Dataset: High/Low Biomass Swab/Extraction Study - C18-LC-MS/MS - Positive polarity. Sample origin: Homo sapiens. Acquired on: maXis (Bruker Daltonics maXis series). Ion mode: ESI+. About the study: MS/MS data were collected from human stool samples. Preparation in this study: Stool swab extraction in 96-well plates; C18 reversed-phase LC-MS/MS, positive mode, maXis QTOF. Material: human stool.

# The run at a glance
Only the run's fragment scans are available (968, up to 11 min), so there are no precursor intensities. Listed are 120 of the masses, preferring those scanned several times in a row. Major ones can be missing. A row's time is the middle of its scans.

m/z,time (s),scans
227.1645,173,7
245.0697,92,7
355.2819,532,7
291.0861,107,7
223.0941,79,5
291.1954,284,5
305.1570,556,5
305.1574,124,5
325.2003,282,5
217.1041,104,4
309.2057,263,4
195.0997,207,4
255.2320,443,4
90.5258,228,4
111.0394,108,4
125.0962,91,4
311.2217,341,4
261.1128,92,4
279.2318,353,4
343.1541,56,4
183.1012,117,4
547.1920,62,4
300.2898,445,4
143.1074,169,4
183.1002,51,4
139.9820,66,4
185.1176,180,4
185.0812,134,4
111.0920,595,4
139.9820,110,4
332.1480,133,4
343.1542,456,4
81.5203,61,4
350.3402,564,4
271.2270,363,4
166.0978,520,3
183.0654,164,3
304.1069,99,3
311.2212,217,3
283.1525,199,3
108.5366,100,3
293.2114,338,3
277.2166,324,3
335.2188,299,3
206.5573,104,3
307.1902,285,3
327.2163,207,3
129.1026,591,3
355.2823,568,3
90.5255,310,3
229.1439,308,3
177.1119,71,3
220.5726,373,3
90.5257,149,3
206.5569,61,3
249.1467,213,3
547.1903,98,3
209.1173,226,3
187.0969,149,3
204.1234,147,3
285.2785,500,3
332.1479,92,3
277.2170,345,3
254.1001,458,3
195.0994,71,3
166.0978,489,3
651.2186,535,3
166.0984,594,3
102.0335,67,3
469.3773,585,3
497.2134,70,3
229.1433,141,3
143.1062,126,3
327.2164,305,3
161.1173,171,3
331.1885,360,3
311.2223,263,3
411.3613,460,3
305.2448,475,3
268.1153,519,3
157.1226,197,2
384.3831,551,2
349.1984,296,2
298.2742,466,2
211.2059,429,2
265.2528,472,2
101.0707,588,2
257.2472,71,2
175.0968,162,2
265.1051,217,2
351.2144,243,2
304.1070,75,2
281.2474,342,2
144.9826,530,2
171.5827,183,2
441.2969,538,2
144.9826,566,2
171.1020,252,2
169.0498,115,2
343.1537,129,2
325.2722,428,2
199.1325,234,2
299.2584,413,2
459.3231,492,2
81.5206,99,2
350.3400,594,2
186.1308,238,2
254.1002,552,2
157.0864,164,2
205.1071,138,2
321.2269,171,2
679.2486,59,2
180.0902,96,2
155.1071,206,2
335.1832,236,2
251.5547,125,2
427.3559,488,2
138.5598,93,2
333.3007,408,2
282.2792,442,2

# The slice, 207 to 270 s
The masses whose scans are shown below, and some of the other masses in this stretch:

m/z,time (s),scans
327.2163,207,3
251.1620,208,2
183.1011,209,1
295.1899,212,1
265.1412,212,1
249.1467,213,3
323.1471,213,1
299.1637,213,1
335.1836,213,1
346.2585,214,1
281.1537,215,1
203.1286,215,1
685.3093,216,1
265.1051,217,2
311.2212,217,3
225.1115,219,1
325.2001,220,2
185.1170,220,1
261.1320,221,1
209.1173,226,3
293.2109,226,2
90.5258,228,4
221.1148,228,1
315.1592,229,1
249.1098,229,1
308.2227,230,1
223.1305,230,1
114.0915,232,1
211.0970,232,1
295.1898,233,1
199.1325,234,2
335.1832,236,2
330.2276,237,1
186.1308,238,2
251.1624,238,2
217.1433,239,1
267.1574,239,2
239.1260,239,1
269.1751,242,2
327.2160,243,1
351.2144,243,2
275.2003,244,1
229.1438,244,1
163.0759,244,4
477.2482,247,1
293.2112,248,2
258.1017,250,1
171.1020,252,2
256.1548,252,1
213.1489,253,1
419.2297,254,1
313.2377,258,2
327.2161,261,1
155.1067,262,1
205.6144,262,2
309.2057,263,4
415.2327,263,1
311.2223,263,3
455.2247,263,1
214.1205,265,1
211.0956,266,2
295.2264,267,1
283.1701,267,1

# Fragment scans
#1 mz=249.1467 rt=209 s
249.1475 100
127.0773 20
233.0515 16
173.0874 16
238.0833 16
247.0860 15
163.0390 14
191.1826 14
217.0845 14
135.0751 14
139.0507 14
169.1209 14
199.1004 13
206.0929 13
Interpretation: Ion formula probably C13H22NaO3+. This ion alone may not settle the call. Much of the strong signal is not assigned to this ion.

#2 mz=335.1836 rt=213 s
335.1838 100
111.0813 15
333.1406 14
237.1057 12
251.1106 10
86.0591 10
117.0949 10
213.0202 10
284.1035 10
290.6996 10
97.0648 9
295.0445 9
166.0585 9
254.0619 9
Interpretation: Ion formula probably C19H27O5+. This ion alone may not settle the call.

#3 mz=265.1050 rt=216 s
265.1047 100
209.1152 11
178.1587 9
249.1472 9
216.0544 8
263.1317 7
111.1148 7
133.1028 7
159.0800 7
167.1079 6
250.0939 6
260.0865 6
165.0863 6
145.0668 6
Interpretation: Ion formula probably C14H17O5+. A better scan would help confirm this.

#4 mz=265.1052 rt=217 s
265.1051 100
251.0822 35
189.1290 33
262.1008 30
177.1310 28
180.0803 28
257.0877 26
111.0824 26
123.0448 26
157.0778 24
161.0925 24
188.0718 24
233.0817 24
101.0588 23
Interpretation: Ion formula probably C14H17O5+. A better scan would help confirm this. Much of the strong signal is not assigned to this ion.

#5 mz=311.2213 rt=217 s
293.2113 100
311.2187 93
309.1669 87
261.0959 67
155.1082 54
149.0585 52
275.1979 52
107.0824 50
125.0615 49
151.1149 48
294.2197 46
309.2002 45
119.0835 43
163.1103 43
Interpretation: Ion formula probably C18H31O4+.

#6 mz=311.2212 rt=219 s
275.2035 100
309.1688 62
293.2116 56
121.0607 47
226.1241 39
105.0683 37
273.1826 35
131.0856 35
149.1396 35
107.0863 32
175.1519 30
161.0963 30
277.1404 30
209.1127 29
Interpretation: Precursor loses H2O to 293.2116. Low-mass fragments fit 149.1396 C5H17N4O+, 107.0863 C8H11+. No formula scored well. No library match.

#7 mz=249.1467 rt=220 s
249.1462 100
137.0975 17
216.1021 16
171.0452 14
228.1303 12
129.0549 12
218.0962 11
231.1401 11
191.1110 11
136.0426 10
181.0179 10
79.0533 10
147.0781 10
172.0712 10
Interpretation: The ion is C13H22NaO3+. This ion alone may not settle the call.

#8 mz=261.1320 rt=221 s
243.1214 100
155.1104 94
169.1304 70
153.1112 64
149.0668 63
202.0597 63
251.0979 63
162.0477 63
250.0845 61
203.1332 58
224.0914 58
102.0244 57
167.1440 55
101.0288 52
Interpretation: Ion formula probably C12H21O6+. This ion alone may not settle the call. Much of the strong signal is not assigned to this ion.

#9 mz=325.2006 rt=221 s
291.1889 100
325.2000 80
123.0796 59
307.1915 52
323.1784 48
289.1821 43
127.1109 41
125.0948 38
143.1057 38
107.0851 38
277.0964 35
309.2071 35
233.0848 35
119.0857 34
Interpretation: Ion formula probably C18H29O5+. A better scan would help confirm this. Much of the strong signal is not assigned to this ion.

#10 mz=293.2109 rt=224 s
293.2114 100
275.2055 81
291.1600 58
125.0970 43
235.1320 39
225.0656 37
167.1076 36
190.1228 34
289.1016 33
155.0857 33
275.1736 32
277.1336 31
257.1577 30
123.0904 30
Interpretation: Ion formula probably C18H29O3+. A better scan would help confirm this. Much of the strong signal is not assigned to this ion.

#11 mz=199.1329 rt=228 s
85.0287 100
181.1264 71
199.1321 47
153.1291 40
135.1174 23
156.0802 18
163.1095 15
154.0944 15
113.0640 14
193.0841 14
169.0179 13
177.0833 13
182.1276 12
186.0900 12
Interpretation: The ion is C11H19O3+. Much of the strong signal is not assigned to this ion.

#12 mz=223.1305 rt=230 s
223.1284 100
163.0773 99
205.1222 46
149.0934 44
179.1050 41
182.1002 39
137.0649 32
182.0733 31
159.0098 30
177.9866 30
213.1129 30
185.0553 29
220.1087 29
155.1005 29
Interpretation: No formula scored well. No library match.

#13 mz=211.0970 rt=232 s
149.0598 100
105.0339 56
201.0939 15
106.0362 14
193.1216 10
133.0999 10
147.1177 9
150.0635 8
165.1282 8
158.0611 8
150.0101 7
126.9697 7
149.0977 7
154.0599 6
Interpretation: Ion C11H15O4+, likely [M+H]+ of C11H14O4; structure open.
Possible structures for C11H14O4 [M+H]+ (probability):
2-(2-Hydroxyethoxy)ethyl benzoate, O=C(OCCOCCO)c1ccccc1 (0.29)
2-(methoxymethoxy)ethyl benzoate, COCOCCOC(=O)c1ccccc1 (0.04)
something else (0.67)
Peak formulas, by exact mass:
m/z 105.0339 C7H5O+
m/z 133.0999 C10H13+ loss of CH2O4
m/z 149.0598 C9H9O2+ loss of C2H6O2
m/z 149.0977 C10H13O+ loss of CH2O3

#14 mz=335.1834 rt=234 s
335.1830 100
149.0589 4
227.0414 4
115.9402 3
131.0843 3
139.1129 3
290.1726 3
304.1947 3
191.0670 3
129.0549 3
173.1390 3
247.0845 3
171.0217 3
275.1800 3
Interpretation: Ion formula probably C17H28NaO5+. This ion alone may not settle the call.

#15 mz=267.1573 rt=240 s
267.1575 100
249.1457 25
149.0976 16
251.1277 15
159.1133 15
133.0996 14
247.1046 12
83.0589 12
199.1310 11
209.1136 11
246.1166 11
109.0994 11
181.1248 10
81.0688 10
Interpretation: Ion formula probably C15H23O4+. This spectrum alone may not be enough to confirm it.

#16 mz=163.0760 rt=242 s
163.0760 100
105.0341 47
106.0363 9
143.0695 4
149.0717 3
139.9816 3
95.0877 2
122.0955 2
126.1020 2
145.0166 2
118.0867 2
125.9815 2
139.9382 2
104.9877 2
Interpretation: Ion C10H11O2+, likely [M+H]+ of C10H10O2; structure open.
Peak formulas, by exact mass:
m/z 105.0341 C7H5O+ loss of C3H6O
m/z 163.0760 C10H11O2+ precursor

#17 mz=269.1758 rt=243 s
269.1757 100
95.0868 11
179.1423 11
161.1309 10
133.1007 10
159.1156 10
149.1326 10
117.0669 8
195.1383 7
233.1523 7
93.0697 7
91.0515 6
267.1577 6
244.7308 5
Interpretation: The ion is C15H25O4+.

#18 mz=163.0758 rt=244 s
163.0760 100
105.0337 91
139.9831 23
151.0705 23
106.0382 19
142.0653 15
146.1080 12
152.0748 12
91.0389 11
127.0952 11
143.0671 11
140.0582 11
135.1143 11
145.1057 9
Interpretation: Ion C10H11O2+, likely [M+H]+ of C10H10O2; structure open.

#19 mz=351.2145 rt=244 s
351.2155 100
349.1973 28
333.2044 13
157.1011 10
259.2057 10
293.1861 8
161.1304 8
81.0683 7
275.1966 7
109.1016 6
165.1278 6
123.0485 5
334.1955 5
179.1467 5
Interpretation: Precursor loses H2O to 333.2044. Low-mass fragments fit 109.1016 C8H13+. Tentative formulas, best first: C18H32NaO5+, score 0.09. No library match.

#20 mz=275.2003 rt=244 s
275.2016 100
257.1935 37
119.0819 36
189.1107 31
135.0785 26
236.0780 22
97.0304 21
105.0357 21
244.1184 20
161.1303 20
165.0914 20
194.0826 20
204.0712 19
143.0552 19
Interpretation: Ion formula probably C18H27O2+. This ion alone may not settle the call. Much of the strong signal is not assigned to this ion.

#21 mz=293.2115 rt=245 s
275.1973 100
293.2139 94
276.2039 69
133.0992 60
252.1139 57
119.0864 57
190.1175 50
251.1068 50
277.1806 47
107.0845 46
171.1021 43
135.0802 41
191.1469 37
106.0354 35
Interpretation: Ion formula probably C18H29O3+. Much of the strong signal is not assigned to this ion.

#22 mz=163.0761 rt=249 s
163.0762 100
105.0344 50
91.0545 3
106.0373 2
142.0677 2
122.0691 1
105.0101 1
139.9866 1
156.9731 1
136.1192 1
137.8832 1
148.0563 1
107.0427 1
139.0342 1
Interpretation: Ion C10H11O2+, likely [M+H]+ of C10H10O2; structure open. A better scan would help confirm this.
Possible structures for C10H10O2 [M+H]+ (probability):
Benzoylacetone, CC(=O)CC(=O)c1ccccc1 (0.18)
6-(furan-2-yl)hex-5-yn-2-one, CC(=O)CCC#Cc1ccco1 (0.10)
3-hydroxy-1-phenylbut-3-en-1-one, C=C(O)CC(=O)c1ccccc1 (0.10)
Allyl benzoate, C=CCOC(=O)c1ccccc1 (0.10)
something else (0.52)
Peak formulas, by exact mass:
m/z 91.0545 C7H7+ loss of C3H4O2
m/z 105.0344 C7H5O+ loss of C3H6O
m/z 163.0762 C10H11O2+ precursor

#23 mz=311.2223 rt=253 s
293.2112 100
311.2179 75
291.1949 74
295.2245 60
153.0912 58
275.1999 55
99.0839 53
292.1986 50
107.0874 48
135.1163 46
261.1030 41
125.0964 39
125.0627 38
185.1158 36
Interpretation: Precursor loses H2O to 293.2112, 2 H2O to 275.1999. Tentative formulas, best first: C18H31O4+, score 0.92. Assuming C18H31O4+: assigned ions: 293.2112 C18H29O3+, 275.1999 C18H27O2+, 185.1158 C10H17O3+, 153.0912 C9H13O2+, 135.1163 C10H15+, 125.0964 C8H13O+. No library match.

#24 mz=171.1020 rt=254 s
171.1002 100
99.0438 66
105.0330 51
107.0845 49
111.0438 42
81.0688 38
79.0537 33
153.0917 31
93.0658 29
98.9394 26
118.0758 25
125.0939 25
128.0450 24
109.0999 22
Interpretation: The ion is C9H15O3+.

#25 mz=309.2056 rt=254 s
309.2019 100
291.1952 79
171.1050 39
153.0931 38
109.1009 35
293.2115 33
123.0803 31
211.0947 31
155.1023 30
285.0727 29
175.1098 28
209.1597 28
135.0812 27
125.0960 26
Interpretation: Precursor loses H2O to 291.1952. No formula scored well. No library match.

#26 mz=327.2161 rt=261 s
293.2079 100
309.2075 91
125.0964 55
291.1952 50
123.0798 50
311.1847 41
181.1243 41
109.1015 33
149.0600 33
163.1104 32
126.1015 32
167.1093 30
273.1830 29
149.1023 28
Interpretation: Ion formula probably C18H31O5+. This ion alone may not settle the call.

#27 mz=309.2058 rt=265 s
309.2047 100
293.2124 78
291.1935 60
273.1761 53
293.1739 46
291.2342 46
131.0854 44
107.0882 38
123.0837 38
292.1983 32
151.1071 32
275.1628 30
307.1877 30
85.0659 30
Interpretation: Ion formula probably C18H29O4+.

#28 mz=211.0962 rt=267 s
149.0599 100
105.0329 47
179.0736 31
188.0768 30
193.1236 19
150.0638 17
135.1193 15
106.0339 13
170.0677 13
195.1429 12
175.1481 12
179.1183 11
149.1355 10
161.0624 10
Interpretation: Ion formula probably C11H15O4+.

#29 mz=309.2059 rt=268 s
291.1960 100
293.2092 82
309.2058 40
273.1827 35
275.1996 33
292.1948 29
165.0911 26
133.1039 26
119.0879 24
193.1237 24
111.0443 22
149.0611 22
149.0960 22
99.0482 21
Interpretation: Ion formula probably C18H29O4+.

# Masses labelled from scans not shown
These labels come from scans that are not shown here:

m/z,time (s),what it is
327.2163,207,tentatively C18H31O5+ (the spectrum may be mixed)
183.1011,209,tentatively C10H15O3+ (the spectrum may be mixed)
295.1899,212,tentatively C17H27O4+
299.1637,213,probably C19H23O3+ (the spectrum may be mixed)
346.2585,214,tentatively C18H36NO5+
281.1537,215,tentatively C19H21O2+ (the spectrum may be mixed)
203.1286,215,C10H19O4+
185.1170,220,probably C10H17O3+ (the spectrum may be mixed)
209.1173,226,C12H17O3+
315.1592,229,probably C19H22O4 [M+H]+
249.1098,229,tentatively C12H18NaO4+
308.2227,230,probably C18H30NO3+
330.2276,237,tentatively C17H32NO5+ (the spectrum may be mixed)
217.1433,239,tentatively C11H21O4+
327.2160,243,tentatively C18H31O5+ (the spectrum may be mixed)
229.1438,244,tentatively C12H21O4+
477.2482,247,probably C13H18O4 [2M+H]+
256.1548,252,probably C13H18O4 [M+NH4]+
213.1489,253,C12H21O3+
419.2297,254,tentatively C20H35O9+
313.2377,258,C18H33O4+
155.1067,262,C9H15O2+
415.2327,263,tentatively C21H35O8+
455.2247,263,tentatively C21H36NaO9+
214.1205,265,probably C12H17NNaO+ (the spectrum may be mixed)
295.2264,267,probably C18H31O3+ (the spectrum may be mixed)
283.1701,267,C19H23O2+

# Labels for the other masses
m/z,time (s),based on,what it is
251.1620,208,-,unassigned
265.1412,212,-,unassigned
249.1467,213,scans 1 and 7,tentatively C13H22NaO3+ (the spectrum may be mixed)
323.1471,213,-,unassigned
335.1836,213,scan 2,tentatively C19H27O5+
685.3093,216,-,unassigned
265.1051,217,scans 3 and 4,tentatively C14H17O5+
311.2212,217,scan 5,tentatively C18H31O4+
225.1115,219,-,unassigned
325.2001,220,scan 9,tentatively C18H29O5+ (the spectrum may be mixed)
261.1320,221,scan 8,tentatively C12H21O6+ (the spectrum may be mixed)
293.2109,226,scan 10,tentatively C18H29O3+ (the spectrum may be mixed)
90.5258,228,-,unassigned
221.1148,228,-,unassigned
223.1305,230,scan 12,unassigned
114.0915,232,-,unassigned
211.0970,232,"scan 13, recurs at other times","probably C11H14O4 [M+H]+ (perhaps background, or a peak's tail)"
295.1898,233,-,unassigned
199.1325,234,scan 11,probably C11H19O3+ (the spectrum may be mixed)
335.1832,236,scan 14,tentatively C17H28NaO5+
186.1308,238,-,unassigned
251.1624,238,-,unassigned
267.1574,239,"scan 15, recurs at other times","tentatively C15H23O4+ (perhaps background, or a peak's tail)"
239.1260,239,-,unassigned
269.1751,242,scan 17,probably C15H25O4+
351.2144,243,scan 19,unassigned
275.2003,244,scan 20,tentatively C18H27O2+ (the spectrum may be mixed)
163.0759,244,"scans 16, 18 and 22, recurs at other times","probably C10H10O2 [M+H]+ (perhaps background, or a peak's tail)"
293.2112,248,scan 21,tentatively C18H29O3+ (the spectrum may be mixed)
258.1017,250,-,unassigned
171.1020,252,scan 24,probably C9H15O3+
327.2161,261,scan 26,tentatively C18H31O5+
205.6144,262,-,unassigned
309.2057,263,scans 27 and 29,tentatively C18H29O4+
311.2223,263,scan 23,unassigned
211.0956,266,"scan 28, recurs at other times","tentatively C11H15O4+ (perhaps background, or a peak's tail)"